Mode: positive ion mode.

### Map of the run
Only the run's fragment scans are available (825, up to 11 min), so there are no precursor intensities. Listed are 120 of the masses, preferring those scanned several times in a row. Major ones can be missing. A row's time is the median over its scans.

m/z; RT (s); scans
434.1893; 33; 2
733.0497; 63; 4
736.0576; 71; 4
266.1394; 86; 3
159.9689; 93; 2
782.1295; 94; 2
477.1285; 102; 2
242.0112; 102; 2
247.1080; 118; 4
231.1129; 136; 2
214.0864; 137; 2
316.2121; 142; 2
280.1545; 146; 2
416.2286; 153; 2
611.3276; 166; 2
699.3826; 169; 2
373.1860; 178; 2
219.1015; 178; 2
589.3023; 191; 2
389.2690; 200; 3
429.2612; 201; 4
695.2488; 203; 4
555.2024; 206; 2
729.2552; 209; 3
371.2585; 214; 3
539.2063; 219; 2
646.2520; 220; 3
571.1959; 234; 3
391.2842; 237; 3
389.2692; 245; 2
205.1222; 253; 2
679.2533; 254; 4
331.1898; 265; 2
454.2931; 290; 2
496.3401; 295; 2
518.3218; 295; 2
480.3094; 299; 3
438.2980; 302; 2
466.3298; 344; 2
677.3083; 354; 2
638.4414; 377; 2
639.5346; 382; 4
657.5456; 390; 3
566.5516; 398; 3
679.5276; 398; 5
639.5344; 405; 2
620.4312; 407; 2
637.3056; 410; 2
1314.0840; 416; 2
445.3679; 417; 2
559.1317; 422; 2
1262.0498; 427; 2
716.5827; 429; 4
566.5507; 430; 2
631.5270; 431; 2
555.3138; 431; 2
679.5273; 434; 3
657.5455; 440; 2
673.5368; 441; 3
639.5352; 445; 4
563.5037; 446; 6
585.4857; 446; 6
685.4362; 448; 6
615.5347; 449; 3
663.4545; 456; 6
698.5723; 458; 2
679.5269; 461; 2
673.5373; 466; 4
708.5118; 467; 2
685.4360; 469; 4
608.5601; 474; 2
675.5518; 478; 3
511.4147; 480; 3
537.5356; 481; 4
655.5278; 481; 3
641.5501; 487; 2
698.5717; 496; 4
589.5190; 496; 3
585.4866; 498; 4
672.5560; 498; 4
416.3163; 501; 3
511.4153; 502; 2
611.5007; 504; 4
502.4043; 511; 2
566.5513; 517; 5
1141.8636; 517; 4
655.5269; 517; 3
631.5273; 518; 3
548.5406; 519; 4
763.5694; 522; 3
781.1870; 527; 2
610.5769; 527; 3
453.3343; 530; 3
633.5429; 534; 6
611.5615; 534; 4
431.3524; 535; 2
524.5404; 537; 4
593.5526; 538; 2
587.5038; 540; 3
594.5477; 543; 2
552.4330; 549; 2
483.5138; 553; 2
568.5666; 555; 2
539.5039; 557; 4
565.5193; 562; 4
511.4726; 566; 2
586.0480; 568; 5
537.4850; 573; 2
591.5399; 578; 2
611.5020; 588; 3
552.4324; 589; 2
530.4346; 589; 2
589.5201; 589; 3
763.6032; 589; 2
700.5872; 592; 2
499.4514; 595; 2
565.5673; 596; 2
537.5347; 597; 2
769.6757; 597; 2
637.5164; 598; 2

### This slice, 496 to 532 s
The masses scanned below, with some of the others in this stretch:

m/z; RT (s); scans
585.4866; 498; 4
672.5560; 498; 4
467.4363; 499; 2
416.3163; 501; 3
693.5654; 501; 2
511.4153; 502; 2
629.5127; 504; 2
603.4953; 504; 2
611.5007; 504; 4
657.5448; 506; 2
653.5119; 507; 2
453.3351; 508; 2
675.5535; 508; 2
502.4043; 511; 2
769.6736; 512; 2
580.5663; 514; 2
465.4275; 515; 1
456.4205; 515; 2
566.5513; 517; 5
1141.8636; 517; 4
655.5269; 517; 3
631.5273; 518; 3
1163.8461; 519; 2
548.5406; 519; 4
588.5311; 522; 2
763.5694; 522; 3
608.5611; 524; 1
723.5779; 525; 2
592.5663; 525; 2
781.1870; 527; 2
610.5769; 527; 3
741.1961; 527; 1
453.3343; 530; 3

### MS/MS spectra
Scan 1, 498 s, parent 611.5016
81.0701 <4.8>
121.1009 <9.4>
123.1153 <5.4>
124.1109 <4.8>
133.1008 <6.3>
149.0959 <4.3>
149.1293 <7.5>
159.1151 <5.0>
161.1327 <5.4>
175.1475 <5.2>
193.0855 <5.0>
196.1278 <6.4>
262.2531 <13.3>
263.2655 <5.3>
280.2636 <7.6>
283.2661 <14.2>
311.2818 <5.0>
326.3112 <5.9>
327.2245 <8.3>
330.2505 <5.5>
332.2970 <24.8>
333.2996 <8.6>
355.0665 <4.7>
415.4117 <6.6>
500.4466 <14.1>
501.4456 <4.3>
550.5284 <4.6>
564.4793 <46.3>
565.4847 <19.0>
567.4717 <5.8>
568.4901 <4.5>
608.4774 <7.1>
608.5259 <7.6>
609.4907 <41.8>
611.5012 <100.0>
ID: Low-mass fragments fit 161.1327 C12H17+, 149.0959 C10H13O+, 133.1008 C10H13+, 121.1009 C9H13+, 81.0701 C6H9+.

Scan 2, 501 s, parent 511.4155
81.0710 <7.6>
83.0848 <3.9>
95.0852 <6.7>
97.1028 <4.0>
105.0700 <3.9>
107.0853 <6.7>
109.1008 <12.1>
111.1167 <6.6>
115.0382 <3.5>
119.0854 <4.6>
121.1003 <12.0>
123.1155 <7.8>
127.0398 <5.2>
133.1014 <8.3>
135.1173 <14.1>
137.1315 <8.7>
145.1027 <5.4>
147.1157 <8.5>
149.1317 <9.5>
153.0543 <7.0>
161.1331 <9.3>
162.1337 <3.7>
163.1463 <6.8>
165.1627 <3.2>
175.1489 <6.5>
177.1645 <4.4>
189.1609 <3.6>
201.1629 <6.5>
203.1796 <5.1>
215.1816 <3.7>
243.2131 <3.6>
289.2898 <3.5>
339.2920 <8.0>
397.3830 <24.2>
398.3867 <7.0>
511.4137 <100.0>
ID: Low-mass fragments fit 153.0543 C8H9O3+, 133.1014 C10H13+, 119.0854 C9H11+, 111.1167 C8H15+, 109.1008 C8H13+, 107.0853 C8H11+, 105.0700 C8H9+, 95.0852 C7H11+.

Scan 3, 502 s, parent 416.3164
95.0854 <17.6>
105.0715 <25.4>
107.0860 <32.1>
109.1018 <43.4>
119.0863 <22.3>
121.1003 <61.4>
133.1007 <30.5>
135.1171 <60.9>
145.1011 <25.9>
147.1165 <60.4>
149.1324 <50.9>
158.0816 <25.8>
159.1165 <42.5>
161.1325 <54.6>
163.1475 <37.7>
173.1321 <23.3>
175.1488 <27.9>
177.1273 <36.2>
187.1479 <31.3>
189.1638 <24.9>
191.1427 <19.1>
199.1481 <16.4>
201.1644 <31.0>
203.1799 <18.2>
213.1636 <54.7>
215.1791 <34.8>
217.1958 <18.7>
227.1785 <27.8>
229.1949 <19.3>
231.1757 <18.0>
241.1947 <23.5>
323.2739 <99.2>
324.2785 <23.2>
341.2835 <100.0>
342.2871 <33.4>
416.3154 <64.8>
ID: [M+H-H2O]+ of C26H43NO4; best candidate, uncertain: Glycolithocholic acid, CC(CCC(=O)NCC(=O)O)C1CCC2C3CCC4CC(O)CCC4(C)C3CCC12C. Estimated probability 0.69. Likely class: Steroids and steroid derivatives.
Ranked candidates for C26H43NO4 [M+H-H2O]+: Glycolithocholic acid, CC(CCC(=O)NCC(=O)O)C1CCC2C3CCC4CC(O)CCC4(C)C3CCC12C, p=0.69; something else, p=0.31
Fragment ions: 95.0854 C7H11+; 107.0860 C8H11+; 109.1018 C8H13+; 119.0863 C9H11+; 121.1003 C9H13+; 133.1007 C10H13+; 135.1171 C10H15+; 145.1011 C11H13+; 147.1165 C11H15+; 149.1324 C11H17+; 158.0816 C7H12NO3+; 159.1165 C12H15+; 161.1325 C12H17+; 163.1475 C12H19+; 173.1321 C13H17+; 175.1488 C13H19+; 177.1273 C12H17O+; 187.1479 C14H19+; 189.1638 C14H21+; 191.1427 C13H19O+; 199.1481 C15H19+; 201.1644 C15H21+; 203.1799 C15H23+; 213.1636 C16H21+; 215.1791 C16H23+; 217.1958 C16H25+; 227.1785 C17H23+; 229.1949 C17H25+; 241.1947 C18H25+; 323.2739 C24H35+ loss of C2H7NO3; 341.2835 C24H37O+ loss of C2H5NO2; 416.3154 precursor

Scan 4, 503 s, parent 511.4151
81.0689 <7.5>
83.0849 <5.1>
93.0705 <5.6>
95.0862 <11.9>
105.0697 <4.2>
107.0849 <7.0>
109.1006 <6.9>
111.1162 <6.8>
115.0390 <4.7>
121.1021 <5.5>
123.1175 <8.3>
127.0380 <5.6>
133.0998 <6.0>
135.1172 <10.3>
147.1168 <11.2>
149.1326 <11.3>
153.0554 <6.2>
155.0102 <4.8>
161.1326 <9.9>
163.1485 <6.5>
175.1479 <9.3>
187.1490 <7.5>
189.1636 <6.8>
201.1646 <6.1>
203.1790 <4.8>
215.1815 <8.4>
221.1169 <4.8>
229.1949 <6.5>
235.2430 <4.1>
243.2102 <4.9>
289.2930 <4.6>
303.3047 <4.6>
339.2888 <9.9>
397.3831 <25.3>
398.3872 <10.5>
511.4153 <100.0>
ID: Low-mass fragments fit 163.1485 C12H19+, 161.1326 C12H17+, 149.1326 C11H17+, 147.1168 C11H15+, 135.1172 C10H15+, 115.0390 C5H7O3+, 105.0697 C8H9+.

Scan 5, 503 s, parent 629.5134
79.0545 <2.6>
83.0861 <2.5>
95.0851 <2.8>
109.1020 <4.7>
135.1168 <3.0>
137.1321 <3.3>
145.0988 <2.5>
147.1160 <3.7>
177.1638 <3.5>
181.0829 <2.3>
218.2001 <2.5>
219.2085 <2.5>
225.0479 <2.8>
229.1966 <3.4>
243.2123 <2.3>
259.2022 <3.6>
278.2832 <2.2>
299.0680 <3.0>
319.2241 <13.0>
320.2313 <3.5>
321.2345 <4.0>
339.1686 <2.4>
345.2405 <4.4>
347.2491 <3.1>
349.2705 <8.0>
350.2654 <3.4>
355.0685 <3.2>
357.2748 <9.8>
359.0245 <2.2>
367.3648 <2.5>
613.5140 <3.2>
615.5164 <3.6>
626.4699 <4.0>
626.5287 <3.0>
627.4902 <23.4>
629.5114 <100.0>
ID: Low-mass fragments fit 137.1321 C10H17+, 135.1168 C10H15+, 95.0851 C7H11+, 79.0545 C6H7+.

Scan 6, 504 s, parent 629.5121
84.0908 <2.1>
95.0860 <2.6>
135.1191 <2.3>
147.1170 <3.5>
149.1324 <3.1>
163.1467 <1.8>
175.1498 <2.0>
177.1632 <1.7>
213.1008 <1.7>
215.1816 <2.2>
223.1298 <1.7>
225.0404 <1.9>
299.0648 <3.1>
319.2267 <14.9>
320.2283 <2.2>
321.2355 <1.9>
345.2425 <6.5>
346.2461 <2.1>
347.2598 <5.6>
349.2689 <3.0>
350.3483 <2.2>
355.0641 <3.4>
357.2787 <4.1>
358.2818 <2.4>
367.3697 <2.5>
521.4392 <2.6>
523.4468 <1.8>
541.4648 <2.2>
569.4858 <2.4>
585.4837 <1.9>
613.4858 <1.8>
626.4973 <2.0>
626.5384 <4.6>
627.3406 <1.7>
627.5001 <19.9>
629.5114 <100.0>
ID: Low-mass fragments fit 149.1324 C11H17+, 147.1170 C11H15+.

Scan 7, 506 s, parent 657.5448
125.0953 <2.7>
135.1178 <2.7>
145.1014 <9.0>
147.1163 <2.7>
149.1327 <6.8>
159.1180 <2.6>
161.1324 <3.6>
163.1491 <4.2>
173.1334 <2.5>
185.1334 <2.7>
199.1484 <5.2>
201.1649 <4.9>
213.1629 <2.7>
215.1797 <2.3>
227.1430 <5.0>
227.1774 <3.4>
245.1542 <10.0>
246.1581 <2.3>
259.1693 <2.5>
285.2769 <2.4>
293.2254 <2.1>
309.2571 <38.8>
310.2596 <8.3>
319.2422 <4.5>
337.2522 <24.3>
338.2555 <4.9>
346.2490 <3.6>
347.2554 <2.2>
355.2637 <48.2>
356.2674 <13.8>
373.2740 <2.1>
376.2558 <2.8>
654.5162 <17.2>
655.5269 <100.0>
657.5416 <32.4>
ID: C42H73O5+; most likely C42H72O5 as [M+H]+. No structure assigned.

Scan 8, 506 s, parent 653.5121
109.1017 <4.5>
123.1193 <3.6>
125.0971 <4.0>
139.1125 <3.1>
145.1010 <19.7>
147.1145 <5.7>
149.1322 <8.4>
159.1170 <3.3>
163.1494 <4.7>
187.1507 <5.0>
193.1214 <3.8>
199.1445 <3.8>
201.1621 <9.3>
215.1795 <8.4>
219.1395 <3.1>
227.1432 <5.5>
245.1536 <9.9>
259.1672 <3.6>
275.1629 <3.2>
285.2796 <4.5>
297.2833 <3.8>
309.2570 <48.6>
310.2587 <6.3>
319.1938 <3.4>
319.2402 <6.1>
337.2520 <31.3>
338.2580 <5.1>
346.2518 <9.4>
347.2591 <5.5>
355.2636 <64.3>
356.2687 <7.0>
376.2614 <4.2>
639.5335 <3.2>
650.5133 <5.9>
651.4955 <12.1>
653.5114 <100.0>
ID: C42H69O5+; most likely C42H68O5 as [M+H]+. No structure assigned. Estimated probability 0.87. Likely class: Steroids and steroid derivatives.
Ranked candidates for C42H68O5 [M+H]+: CCCCCC=CCC=CCCCCCCCC(=O)OC1CCC2(C)C(CCC3C2CC(=O)C2(C)C(C(C)CCC(=O)O)CCC32)C1 (in silico), p=0.21; something else, p=0.79
Fragment ions: 109.1017 C8H13+; 139.1125 C9H15O+; 145.1010 C11H13+; 149.1322 C11H17+; 159.1170 C12H15+; 193.1214 C12H17O2+; 215.1795 C16H23+; 227.1432 C16H19O+; 245.1536 C16H21O2+; 285.2796 C18H37O2+; 309.2570 C23H33+; 337.2520 C24H33O+; 355.2636 C24H35O2+; 653.5114 precursor

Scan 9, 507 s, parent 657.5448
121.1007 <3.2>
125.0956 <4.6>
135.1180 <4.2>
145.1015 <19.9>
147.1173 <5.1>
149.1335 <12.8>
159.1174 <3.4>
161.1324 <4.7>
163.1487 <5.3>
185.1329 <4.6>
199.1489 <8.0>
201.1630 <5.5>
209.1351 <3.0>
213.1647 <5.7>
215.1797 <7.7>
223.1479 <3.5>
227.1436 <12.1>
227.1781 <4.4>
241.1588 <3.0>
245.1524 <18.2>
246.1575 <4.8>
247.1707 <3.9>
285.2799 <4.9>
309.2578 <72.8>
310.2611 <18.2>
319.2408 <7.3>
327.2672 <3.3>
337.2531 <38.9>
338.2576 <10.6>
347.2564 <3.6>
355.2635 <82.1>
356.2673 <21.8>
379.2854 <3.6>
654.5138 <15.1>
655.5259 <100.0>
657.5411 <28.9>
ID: C42H73O5+; most likely C42H72O5 as [M+H]+. No structure assigned. Estimated probability 0.82.
Ranked candidates for C42H72O5 [M+H]+: CCCCCCCCCCCCCCCCCC(=O)OC1CCC2(C)C(CCC3C2CC(=O)C2(C)C(C(C)CCC(=O)O)CCC32)C1 (in silico), p=0.15; CCCCCCC(O)CC=CCCCCCCCCOC(=O)CCC(C)C1CCC2C3CCC4CC(O)CCC4(C)C3CC(=O)C12C (in silico), p=0.03; something else, p=0.82
Fragment ions: 125.0956 C8H13O+; 145.1015 C11H13+; 147.1173 C11H15+; 161.1324 C12H17+; 163.1487 C12H19+; 185.1329 C14H17+; 199.1489 C15H19+; 201.1630 C15H21+; 213.1647 C16H21+; 215.1797 C16H23+; 227.1436 C16H19O+; 309.2578 C23H33+; 337.2531 C24H33O+; 355.2635 C24H35O2+; 657.5411 precursor

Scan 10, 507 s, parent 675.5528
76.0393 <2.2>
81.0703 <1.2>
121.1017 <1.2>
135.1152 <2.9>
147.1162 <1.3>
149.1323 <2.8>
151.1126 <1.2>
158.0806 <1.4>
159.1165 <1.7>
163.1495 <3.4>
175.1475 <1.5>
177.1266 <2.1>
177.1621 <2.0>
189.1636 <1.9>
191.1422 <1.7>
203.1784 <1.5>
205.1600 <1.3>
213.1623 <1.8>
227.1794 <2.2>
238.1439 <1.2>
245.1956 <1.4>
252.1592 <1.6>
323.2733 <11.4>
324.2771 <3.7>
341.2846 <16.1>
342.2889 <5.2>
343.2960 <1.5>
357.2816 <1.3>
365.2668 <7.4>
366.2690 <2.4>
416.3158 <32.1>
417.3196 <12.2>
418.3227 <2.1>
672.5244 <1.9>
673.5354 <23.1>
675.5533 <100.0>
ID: Low-mass fragments fit 159.1165 C12H15+, 149.1323 C11H17+, 76.0393 C2H6NO2+.

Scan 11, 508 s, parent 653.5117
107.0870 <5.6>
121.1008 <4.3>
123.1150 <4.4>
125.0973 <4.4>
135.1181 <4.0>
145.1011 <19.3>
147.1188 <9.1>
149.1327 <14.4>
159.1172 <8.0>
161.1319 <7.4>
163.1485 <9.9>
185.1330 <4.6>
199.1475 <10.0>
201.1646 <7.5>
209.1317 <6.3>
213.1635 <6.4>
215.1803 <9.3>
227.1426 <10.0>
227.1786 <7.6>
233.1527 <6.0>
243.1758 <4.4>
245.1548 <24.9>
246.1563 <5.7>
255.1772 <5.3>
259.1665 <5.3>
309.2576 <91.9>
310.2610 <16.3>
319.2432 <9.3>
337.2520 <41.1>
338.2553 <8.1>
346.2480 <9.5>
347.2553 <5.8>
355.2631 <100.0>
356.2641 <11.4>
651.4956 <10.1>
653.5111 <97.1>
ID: C42H69O5+; most likely C42H68O5 as [M+H]+. No structure assigned. Estimated probability 0.90. Likely class: Steroids and steroid derivatives.
Ranked candidates for C42H68O5 [M+H]+: CCCCCC=CCC=CCCCCCCCC(=O)OC1CCC2(C)C(CCC3C2CC(=O)C2(C)C(C(C)CCC(=O)O)CCC32)C1 (in silico), p=0.21; something else, p=0.79
Fragment ions: 121.1008 C9H13+; 145.1011 C11H13+; 149.1327 C11H17+; 159.1172 C12H15+; 161.1319 C12H17+; 163.1485 C12H19+; 185.1330 C14H17+; 199.1475 C15H19+; 201.1646 C15H21+; 209.1317 C16H17+; 213.1635 C16H21+; 215.1803 C16H23+; 227.1426 C16H19O+; 227.1786 C17H23+; 233.1527 C15H21O2+; 309.2576 C23H33+; 337.2520 C24H33O+; 355.2631 C24H35O2+; 653.5111 precursor

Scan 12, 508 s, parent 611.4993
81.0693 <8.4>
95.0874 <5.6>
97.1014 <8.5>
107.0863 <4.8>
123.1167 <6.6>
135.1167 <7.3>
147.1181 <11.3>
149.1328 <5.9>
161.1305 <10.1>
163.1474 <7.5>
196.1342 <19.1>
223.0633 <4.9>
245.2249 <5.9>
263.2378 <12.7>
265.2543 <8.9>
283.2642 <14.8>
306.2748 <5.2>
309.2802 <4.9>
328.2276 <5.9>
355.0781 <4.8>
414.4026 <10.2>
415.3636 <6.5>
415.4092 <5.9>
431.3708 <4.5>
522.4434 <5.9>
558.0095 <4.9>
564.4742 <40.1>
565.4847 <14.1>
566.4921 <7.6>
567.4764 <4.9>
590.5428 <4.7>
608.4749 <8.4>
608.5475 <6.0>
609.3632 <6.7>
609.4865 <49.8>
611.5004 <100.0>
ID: Low-mass fragments fit 149.1328 C11H17+, 135.1167 C10H15+, 123.1167 C9H15+, 97.1014 C7H13+.

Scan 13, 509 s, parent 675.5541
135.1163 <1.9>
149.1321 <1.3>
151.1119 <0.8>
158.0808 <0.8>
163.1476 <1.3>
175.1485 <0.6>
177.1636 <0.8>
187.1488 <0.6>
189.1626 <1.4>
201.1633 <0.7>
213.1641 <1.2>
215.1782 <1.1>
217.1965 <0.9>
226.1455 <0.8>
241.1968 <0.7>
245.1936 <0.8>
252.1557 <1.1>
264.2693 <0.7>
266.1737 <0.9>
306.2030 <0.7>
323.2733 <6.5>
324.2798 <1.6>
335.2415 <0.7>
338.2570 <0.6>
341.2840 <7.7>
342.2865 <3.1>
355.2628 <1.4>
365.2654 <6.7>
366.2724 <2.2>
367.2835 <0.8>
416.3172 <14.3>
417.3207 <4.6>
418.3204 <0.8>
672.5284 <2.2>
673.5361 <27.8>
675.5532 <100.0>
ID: Best ion formula, uncertain: C42H75O6+. This scan alone may not settle the call.

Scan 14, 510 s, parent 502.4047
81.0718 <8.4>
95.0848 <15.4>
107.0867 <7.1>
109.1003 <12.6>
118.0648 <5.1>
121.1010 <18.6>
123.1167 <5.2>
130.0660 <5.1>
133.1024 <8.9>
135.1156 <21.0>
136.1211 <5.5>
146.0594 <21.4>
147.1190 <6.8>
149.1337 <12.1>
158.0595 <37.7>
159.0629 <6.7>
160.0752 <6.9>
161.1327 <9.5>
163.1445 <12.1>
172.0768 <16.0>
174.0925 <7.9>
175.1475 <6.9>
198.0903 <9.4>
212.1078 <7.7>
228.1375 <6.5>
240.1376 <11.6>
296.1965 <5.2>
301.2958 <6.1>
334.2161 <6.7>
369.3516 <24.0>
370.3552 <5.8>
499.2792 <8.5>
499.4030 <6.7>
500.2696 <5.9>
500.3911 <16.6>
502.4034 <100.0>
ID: Best ion formula, uncertain: C35H52NO+. Estimated probability 0.68.
Ranked candidates for C35H51NO [M+H]+: CC(C)CCCC(C)C1CCC2C3CC=C4CC(C5C(=O)Nc6ccccc65)CCC4(C)C3CCC12C (in silico), p=0.09; CC(C)CCCC(C)C1CCC2C3CC=C4CC(c5c[nH]c6ccc(O)cc56)CCC4(C)C3CCC12C (in silico), p=0.03; something else, p=0.88
Fragment ions: 95.0848 C7H11+; 109.1003 C8H13+; 118.0648 C8H8N+; 121.1010 C9H13+; 123.1167 C9H15+; 130.0660 C9H8N+; 146.0594 C9H8NO+; 158.0595 C10H8NO+; 160.0752 C10H10NO+; 161.1327 C12H17+; 175.1475 C13H19+; 198.0903 C13H12NO+; 212.1078 C14H14NO+; 228.1375 C15H18NO+; 240.1376 C16H18NO+; 334.2161 C23H28NO+; 369.3516 C27H45+; 502.4034 precursor

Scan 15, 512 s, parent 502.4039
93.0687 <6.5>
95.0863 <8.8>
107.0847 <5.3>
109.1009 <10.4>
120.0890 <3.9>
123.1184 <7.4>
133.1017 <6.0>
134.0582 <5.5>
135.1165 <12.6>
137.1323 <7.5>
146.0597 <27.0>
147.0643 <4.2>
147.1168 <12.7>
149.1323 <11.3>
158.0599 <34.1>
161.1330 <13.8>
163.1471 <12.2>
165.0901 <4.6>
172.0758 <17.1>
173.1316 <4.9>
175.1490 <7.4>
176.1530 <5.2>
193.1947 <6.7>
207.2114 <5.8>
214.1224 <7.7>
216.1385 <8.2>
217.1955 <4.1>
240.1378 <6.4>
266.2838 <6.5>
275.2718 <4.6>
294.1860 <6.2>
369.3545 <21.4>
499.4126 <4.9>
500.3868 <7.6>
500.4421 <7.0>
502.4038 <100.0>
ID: Best ion formula, uncertain: C35H52NO+. Estimated probability 0.68.
Ranked candidates for C35H51NO [M+H]+: CC(C)CCCC(C)C1CCC2C3CC=C4CC(C5C(=O)Nc6ccccc65)CCC4(C)C3CCC12C (in silico), p=0.09; CC(C)CCCC(C)C1CCC2C3CC=C4CC(c5c[nH]c6ccc(O)cc56)CCC4(C)C3CCC12C (in silico), p=0.03; something else, p=0.88
Fragment ions: 95.0863 C7H11+; 107.0847 C8H11+; 109.1009 C8H13+; 133.1017 C10H13+; 135.1165 C10H15+; 137.1323 C10H17+; 146.0597 C9H8NO+; 147.1168 C11H15+; 149.1323 C11H17+; 158.0599 C10H8NO+; 161.1330 C12H17+; 163.1471 C12H19+; 172.0758 C11H10NO+; 173.1316 C13H17+; 175.1490 C13H19+; 193.1947 C14H25+; 207.2114 C15H27+; 214.1224 C14H16NO+; 216.1385 C14H18NO+; 217.1955 C16H25+; 240.1378 C16H18NO+; 266.2838 C18H36N+; 294.1860 C20H24NO+; 502.4038 precursor

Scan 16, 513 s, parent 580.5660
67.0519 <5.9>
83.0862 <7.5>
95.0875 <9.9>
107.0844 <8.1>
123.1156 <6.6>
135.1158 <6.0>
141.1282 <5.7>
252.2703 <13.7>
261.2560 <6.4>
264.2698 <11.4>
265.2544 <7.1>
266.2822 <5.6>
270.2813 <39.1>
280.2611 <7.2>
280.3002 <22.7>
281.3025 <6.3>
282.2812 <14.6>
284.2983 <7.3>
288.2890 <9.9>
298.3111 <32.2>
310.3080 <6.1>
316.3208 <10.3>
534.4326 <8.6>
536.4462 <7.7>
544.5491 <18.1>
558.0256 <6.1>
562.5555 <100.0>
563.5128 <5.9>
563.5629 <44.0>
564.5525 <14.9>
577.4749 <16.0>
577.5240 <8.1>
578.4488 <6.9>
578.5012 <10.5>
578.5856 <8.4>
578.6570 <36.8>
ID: Best ion formula, uncertain: C37H74NO3+. The call may need more than this one scan. Estimated probability 0.73.
Fragment ions: 83.0862 C6H11+; 135.1158 C10H15+; 141.1282 C9H17O+; 280.3002 C19H38N+; 288.2890 C17H38NO2+; 298.3111 C19H40NO+; 316.3208 C19H42NO2+; 562.5555 C37H72NO2+ loss of H2O

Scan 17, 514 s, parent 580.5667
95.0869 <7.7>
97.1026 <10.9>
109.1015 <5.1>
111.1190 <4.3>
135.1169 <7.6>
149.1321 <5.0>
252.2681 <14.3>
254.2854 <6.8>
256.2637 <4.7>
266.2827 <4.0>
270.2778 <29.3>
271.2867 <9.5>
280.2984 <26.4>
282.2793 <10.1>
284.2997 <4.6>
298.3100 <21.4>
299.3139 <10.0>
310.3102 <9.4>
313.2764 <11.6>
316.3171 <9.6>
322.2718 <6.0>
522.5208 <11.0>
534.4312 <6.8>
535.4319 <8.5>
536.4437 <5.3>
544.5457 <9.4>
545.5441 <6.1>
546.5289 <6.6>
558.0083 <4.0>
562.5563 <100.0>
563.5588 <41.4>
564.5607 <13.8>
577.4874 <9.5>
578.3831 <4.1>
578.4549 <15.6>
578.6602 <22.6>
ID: Best ion formula, uncertain: C37H74NO3+. The call may need more than this one scan.

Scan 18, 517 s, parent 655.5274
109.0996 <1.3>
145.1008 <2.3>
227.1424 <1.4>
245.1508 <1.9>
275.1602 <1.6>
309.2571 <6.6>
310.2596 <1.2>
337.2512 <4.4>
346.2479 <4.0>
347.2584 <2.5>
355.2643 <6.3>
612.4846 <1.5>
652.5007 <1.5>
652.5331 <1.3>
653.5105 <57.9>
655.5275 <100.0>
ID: Best ion formula, uncertain: C42H71O5+. This scan alone may not settle the call.

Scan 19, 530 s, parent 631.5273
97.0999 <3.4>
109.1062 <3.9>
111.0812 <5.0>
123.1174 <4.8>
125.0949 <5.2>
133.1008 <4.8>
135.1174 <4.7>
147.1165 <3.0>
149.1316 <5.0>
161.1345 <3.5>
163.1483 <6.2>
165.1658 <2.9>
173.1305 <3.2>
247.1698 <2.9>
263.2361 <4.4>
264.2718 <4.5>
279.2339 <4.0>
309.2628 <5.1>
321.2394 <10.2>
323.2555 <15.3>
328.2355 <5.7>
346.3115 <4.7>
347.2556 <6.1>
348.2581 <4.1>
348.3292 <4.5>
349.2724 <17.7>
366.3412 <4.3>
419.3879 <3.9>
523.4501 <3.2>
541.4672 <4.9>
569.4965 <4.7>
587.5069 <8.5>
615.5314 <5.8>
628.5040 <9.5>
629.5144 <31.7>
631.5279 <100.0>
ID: Low-mass fragments fit 163.1483 C12H19+, 147.1165 C11H15+, 133.1008 C10H13+.

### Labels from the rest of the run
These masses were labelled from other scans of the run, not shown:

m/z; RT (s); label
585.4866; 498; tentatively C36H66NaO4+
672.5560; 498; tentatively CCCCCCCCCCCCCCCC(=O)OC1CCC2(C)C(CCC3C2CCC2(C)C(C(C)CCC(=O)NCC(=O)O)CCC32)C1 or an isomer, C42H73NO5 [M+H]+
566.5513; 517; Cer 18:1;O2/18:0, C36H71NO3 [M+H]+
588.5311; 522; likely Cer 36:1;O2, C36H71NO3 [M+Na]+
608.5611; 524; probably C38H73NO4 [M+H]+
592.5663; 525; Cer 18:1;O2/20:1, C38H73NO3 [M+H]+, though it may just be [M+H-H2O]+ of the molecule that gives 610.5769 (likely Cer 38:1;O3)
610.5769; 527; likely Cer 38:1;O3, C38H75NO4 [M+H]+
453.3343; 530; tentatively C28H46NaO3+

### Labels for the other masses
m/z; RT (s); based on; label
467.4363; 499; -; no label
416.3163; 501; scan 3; tentatively Glycolithocholic acid, C26H43NO4 [M+H-H2O]+
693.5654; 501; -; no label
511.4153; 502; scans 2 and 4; no label
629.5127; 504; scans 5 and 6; no label
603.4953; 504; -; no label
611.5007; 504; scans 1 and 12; no label
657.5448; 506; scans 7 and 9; probably C42H72O5 [M+H]+
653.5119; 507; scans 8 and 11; probably C42H68O5 [M+H]+
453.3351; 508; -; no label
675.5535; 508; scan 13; tentatively C42H75O6+
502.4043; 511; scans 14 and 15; tentatively C35H52NO+
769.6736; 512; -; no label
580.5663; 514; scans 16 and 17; tentatively C37H74NO3+
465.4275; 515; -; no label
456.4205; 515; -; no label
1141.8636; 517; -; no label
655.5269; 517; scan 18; tentatively C42H71O5+
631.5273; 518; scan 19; no label
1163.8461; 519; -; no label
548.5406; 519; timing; probably [M+H-H2O]+ of the molecule that gives 566.5513 (Cer 18:1;O2/18:0)
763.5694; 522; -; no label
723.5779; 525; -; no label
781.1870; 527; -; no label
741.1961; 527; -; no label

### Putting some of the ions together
- At 517 s, 2 masses probably come from one molecule, Cer 18:1;O2/18:0 (C36H71NO3): 566.5513 [M+H]+ and 548.5406 [M+H-H2O]+.